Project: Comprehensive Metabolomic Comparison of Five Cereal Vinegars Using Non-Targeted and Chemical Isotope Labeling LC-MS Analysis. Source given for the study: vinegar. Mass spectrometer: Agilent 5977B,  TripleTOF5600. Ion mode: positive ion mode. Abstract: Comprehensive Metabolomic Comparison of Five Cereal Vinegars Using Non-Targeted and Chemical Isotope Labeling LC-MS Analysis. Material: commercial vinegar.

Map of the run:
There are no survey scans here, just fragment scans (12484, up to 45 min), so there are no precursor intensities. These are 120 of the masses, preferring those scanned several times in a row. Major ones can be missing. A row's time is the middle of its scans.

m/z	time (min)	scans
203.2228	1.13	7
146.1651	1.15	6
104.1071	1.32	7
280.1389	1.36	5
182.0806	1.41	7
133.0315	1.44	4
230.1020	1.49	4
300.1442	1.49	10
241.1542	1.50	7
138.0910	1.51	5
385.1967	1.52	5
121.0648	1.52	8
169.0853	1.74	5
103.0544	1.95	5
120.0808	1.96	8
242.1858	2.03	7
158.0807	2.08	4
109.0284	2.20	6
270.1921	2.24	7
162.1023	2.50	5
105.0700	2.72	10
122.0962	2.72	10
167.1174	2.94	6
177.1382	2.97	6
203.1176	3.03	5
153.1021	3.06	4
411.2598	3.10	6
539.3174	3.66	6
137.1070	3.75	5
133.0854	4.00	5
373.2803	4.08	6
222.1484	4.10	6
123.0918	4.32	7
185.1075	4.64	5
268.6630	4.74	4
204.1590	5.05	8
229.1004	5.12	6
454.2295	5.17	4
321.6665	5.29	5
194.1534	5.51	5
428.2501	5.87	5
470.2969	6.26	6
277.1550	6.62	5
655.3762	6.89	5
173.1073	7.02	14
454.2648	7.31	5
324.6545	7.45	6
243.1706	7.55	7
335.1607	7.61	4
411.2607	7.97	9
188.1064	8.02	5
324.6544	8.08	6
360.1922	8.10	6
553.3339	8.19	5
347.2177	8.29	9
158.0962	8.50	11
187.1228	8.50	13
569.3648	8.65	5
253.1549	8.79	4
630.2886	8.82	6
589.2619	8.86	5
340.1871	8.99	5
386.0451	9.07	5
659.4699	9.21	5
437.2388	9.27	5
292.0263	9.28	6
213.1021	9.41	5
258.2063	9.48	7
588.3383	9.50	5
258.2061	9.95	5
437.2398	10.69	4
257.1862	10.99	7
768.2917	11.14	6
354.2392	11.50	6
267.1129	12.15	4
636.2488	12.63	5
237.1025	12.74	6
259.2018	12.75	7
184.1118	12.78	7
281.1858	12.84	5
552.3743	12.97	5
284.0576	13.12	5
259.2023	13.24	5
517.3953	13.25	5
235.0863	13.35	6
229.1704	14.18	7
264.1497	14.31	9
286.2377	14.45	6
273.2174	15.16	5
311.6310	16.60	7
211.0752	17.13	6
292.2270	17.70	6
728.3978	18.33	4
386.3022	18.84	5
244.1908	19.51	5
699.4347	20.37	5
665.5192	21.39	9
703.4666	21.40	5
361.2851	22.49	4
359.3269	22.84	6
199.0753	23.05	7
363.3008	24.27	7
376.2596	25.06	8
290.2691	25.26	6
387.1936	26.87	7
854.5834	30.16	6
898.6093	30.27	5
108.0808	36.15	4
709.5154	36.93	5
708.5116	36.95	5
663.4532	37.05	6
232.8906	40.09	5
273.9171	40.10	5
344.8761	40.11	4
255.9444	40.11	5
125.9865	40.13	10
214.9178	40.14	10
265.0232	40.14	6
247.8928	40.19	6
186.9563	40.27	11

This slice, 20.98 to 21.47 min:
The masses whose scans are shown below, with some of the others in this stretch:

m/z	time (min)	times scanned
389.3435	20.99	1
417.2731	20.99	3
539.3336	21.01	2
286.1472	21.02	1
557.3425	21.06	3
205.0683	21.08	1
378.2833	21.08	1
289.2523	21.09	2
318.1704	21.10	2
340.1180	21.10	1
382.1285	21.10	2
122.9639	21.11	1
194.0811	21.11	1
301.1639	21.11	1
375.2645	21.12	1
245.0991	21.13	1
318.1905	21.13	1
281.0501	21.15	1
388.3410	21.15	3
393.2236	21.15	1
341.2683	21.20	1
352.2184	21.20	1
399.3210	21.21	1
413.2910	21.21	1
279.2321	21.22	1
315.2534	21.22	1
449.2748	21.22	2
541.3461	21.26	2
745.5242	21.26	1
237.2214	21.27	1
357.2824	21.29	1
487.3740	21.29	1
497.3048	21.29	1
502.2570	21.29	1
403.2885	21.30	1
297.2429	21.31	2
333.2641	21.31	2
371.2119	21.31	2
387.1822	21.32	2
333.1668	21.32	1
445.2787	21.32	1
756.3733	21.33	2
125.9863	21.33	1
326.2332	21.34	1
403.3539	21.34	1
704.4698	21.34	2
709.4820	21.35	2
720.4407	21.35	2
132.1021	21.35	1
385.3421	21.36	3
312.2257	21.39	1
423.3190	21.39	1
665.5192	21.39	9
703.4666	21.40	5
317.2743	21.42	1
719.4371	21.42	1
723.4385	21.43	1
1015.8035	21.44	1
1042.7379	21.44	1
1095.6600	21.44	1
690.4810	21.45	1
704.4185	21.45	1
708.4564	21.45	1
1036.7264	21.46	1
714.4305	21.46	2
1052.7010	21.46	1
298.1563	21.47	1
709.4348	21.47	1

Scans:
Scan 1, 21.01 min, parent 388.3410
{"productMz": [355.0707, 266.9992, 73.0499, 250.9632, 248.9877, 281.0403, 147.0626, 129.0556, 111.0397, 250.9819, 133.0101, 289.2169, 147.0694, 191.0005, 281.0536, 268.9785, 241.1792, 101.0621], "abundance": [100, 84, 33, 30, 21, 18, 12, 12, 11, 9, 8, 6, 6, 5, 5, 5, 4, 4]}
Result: Reads as siloxane background ion.

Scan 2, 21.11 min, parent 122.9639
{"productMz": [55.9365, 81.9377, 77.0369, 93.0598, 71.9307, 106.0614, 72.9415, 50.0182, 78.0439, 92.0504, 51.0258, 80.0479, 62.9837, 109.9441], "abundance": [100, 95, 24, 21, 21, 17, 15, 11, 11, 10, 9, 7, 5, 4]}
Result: Reads as inorganic or metal-containing ion.

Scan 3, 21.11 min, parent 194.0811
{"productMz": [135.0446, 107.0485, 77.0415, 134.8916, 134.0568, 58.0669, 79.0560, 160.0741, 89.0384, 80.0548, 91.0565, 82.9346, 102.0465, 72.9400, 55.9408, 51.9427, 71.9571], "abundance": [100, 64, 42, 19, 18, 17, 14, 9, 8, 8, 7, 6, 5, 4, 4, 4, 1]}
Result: Tentative composition C10H12NO3+. This spectrum alone may not be enough to confirm it.
Peak assignments:
- m/z 89.0384 C7H5+
- m/z 107.0485 C7H7O+ (C3H5NO2 lost)
- m/z 135.0446 C8H7O2+ (C2H5NO lost)

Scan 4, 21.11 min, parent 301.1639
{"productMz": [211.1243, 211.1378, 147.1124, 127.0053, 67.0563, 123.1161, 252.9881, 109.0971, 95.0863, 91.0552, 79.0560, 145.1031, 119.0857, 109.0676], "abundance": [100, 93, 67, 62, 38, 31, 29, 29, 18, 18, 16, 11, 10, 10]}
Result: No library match. Formula: undetermined. Low-mass fragments fit 147.1124 C6H15N2O2+, 119.0857 C9H11+, 95.0863 C7H11+, 91.0552 C7H7+.

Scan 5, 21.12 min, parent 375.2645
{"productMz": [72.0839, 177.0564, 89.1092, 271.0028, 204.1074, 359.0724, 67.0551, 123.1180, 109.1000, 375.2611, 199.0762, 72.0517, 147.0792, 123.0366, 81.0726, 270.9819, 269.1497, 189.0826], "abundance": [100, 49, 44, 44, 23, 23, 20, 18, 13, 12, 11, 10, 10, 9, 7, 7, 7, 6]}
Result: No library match. Formula: undetermined. Low-mass fragments fit 123.1180 C9H15+, 67.0551 C5H7+.

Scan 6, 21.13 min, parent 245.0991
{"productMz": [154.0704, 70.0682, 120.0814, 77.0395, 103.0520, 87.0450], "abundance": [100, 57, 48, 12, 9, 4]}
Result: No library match. Formula: undetermined. Low-mass fragments fit 77.0395 C6H5+.

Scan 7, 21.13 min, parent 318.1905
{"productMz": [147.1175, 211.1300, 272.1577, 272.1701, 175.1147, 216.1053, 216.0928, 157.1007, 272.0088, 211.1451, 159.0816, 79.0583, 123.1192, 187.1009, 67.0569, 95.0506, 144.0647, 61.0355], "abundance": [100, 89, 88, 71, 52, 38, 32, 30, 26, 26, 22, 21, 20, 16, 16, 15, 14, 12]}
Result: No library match. Formula: undetermined. Low-mass fragments fit 157.1007 C12H13+, 147.1175 C11H15+.

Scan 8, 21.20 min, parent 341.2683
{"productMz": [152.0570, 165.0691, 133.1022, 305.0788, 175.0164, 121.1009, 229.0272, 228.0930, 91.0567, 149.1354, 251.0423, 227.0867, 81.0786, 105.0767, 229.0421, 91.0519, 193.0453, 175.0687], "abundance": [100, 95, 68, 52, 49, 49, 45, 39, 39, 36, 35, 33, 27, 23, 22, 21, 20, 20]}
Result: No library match. Formula: undetermined. Low-mass fragments fit 133.1022 C10H13+, 121.1009 C9H13+.

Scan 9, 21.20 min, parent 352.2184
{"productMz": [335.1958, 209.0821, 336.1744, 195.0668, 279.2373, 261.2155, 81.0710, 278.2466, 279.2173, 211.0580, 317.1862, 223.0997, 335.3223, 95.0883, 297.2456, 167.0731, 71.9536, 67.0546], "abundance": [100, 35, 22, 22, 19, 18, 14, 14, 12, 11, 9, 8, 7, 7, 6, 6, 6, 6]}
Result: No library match. Formula: undetermined. Low-mass fragments fit 81.0710 C6H9+, 67.0546 C5H7+.

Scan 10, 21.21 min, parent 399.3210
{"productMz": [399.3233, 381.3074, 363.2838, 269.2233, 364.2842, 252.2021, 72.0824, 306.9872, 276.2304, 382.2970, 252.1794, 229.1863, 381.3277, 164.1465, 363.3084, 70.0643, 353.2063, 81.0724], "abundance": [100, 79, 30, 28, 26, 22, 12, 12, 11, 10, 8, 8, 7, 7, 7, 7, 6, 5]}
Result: Tentative composition C22H43N2O4+.

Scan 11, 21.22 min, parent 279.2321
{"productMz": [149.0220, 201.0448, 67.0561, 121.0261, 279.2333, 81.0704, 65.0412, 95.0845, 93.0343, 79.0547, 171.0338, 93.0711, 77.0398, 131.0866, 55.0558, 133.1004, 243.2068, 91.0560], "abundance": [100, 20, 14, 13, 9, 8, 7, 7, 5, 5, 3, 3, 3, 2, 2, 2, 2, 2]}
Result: Composition C18H31O2+; not identified further. A better scan would help confirm this. Much of the strong signal is not assigned to this ion.

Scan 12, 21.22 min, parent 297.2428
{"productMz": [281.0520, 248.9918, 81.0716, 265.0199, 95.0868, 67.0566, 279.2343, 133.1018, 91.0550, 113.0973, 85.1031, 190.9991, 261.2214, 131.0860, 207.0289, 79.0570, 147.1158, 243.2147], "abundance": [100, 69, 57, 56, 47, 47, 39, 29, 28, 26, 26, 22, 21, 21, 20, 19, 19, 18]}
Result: Tentative composition C18H33O3+. Much of the strong signal is not assigned to this ion.

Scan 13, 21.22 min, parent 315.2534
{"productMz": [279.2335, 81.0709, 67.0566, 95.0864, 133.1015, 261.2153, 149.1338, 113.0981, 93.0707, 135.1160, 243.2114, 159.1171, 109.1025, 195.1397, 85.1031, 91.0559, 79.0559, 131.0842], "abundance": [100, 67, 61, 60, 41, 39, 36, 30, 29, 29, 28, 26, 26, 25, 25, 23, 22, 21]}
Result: Likely formula C18H34O4 ([M+H]+, ion C18H35O4+).
Peak assignments:
- m/z 81.0709 C6H9+
- m/z 93.0707 C7H9+
- m/z 95.0864 C7H11+
- m/z 133.1015 C10H13+
- m/z 135.1160 C10H15+
- m/z 159.1171 C12H15+
- m/z 243.2114 C18H27+
- m/z 279.2335 C18H31O2+ (2 H2O lost)

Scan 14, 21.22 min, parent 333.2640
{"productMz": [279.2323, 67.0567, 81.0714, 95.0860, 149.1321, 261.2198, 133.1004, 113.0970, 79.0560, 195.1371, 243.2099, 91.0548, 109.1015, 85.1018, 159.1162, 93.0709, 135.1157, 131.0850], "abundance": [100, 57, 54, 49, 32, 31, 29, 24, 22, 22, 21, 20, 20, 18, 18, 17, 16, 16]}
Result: Tentative composition C18H37O5+. Another ion of the same compound would help confirm this.
Peak assignments:
- m/z 85.1018 C6H13+
- m/z 91.0548 C7H7+
- m/z 93.0709 C7H9+
- m/z 95.0860 C7H11+
- m/z 109.1015 C8H13+
- m/z 113.0970 C7H13O+
- m/z 131.0850 C10H11+
- m/z 133.1004 C10H13+
- m/z 135.1157 C10H15+
- m/z 149.1321 C11H17+
- m/z 159.1162 C12H15+
- m/z 243.2099 C18H27+
- m/z 261.2198 C18H29O+
- m/z 279.2323 C18H31O2+ (3 H2O lost)

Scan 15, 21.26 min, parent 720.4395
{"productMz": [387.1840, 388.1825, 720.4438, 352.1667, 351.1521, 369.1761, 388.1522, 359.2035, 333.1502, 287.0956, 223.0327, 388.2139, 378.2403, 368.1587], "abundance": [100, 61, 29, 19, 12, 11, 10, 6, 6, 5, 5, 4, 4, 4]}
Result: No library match. Candidate ion formulas, none certain: C36H63N3NaO10+, score 0.09.

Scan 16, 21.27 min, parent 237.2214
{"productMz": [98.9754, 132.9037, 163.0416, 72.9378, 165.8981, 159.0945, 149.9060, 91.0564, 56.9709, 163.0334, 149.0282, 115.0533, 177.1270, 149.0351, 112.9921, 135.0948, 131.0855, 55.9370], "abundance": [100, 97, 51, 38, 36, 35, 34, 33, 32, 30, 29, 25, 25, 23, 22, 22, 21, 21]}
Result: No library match. Formula: undetermined.

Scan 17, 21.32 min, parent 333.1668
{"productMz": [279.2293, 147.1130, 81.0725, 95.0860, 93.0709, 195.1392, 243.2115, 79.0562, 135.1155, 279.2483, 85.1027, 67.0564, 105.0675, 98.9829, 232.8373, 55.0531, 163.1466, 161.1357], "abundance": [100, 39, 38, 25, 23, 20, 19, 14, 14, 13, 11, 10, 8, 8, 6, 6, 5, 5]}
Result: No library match. Formula: undetermined. Low-mass fragments fit 95.0860 C7H11+, 93.0709 C7H9+, 55.0531 C4H7+.

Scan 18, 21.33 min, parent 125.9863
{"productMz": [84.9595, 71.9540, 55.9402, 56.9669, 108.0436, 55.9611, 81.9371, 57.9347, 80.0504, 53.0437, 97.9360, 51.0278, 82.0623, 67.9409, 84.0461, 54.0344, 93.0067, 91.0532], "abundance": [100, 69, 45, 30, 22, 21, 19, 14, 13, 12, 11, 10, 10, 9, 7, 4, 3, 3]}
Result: Reads as inorganic or metal-containing ion.

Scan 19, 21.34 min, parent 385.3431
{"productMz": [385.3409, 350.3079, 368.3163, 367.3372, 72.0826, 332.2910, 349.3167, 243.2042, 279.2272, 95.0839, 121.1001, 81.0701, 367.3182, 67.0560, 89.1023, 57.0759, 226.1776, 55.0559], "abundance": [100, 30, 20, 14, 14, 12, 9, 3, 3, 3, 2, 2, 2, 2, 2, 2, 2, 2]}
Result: Tentative composition C22H45N2O3+. A better scan would help confirm this.

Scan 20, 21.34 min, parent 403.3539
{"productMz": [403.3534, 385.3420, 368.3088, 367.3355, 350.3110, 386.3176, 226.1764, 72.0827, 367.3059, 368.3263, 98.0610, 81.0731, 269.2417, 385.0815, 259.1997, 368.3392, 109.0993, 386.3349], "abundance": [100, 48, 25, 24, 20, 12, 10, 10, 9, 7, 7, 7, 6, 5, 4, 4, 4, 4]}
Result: Tentative composition C22H47N2O4+. Another ion of the same compound would help confirm this.

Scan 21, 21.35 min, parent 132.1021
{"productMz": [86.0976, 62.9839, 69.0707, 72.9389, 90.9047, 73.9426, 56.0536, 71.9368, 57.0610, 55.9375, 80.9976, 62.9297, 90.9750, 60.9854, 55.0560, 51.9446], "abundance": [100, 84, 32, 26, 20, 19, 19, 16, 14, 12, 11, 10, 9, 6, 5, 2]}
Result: [M+H]+ of C6H13NO2; a weak lead is Isoleucine, CCC(C)C(N)C(=O)O or something close to it. Much of the strong signal is not assigned to this ion.

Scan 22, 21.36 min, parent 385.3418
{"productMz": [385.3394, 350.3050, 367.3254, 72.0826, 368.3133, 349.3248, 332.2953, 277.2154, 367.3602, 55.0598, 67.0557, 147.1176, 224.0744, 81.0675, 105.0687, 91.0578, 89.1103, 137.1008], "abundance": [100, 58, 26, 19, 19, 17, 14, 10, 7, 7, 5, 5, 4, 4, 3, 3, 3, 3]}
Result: Tentative composition C22H45N2O3+. A better scan would help confirm this.
Peak assignments:
- m/z 105.0687 C8H9+
- m/z 147.1176 C11H15+
- m/z 332.2953 C22H38NO+ (2 H2O + NH3 lost)
- m/z 350.3050 C22H40NO2+ (H2O + NH3 lost)
- m/z 368.3133 C22H42NO3+ (NH3 lost)
- m/z 385.3394 C22H45N2O3+ (precursor)

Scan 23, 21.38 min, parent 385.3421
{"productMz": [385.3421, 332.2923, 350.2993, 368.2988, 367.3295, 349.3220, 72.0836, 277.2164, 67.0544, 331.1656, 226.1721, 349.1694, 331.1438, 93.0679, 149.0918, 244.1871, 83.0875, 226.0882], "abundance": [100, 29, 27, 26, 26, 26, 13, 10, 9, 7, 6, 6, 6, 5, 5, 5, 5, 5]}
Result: Tentative composition C22H45N2O3+.

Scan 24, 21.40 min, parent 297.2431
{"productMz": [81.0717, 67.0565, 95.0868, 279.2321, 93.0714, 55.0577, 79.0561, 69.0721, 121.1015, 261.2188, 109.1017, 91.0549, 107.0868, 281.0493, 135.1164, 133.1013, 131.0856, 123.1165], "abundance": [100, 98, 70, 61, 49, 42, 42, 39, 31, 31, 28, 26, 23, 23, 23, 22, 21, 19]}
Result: Composition C18H33O3+; not identified further. A better scan would help confirm this.

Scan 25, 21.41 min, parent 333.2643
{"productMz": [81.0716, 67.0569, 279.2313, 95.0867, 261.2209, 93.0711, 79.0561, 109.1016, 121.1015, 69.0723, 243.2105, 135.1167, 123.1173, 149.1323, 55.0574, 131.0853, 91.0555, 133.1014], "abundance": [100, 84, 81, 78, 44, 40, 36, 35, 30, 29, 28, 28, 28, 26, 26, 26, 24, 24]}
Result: Tentative composition C18H37O5+. Another ion of the same compound would help confirm this.
Peak assignments:
- m/z 93.0711 C7H9+
- m/z 95.0867 C7H11+
- m/z 109.1016 C8H13+
- m/z 121.1015 C9H13+
- m/z 123.1173 C9H15+
- m/z 131.0853 C10H11+
- m/z 133.1014 C10H13+
- m/z 135.1167 C10H15+
- m/z 149.1323 C11H17+
- m/z 243.2105 C18H27+
- m/z 261.2209 C18H29O+
- m/z 279.2313 C18H31O2+ (3 H2O lost)

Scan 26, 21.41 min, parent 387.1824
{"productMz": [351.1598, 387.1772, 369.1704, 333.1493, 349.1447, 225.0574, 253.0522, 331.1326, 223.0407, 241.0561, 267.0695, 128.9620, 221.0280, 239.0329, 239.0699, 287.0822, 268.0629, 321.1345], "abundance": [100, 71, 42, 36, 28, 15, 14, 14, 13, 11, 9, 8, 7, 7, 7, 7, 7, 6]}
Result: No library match. Candidate ion formulas, none certain: C20H24FN4O3+, score 0.19; C23H23N4O2+, score 0.10. Precursor loses H2O to 369.1704, 2 H2O to 351.1598, 3 H2O to 333.1493.

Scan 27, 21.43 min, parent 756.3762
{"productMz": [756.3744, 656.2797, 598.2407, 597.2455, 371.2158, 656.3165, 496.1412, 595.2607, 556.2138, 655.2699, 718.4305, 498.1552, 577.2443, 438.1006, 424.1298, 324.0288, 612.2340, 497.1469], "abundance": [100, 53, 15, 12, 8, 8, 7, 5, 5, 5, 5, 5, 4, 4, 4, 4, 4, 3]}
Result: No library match. Candidate ion formulas, none certain: C44H54NO10+, score 0.10.

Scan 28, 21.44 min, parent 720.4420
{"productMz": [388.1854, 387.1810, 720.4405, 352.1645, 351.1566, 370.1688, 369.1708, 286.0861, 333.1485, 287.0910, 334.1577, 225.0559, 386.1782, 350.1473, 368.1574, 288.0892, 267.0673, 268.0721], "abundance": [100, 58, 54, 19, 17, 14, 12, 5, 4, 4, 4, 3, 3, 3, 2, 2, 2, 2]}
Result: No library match. Candidate ion formulas, none certain: C36H67NO11P+, score 0.28.

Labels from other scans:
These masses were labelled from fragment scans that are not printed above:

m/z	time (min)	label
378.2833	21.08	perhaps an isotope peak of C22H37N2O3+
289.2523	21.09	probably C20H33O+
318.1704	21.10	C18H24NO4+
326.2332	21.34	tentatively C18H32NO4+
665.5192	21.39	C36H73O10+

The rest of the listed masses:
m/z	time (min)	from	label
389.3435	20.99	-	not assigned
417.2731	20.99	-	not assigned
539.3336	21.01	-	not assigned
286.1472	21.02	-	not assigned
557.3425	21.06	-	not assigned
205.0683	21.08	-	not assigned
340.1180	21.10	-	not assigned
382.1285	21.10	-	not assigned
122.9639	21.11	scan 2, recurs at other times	probably an inorganic or metal-containing ion (perhaps background, or a peak's tail)
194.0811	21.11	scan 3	tentatively C10H12NO3+
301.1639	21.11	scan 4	not assigned
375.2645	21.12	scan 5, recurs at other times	not assigned (perhaps background, or a peak's tail)
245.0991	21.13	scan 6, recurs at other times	not assigned (perhaps background, or a peak's tail)
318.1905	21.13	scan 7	not assigned
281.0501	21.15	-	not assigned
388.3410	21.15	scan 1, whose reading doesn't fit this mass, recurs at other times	not assigned (perhaps background, or a peak's tail)
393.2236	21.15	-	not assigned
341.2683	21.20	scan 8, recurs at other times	not assigned (perhaps background, or a peak's tail)
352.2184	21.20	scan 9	not assigned
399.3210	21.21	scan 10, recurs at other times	tentatively C22H43N2O4+ (perhaps background, or a peak's tail)
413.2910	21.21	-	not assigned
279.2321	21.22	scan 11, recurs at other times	probably C18H31O2+ (the spectrum may be mixed) (perhaps background, or a peak's tail)
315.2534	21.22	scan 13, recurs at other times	probably C18H34O4 [M+H]+ (perhaps background, or a peak's tail)
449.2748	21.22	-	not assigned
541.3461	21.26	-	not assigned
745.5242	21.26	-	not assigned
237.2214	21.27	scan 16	not assigned
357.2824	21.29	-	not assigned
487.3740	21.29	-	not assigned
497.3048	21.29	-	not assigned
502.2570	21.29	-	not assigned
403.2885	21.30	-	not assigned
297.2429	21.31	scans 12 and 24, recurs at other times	tentatively C18H33O3+ (the spectrum may be mixed) (perhaps background, or a peak's tail)
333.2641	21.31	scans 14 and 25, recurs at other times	tentatively C18H37O5+ (perhaps background, or a peak's tail)
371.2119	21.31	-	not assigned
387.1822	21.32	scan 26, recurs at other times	not assigned (perhaps background, or a peak's tail)
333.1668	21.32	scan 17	not assigned
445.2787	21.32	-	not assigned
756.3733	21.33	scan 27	not assigned
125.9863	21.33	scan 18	probably an inorganic or metal-containing ion
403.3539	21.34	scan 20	tentatively C22H47N2O4+
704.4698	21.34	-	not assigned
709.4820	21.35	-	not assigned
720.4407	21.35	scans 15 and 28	not assigned
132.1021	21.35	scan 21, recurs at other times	tentatively Isoleucine or an isomer, C6H13NO2 [M+H]+ (the spectrum may be mixed) (perhaps background, or a peak's tail)
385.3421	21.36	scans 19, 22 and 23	tentatively C22H45N2O3+
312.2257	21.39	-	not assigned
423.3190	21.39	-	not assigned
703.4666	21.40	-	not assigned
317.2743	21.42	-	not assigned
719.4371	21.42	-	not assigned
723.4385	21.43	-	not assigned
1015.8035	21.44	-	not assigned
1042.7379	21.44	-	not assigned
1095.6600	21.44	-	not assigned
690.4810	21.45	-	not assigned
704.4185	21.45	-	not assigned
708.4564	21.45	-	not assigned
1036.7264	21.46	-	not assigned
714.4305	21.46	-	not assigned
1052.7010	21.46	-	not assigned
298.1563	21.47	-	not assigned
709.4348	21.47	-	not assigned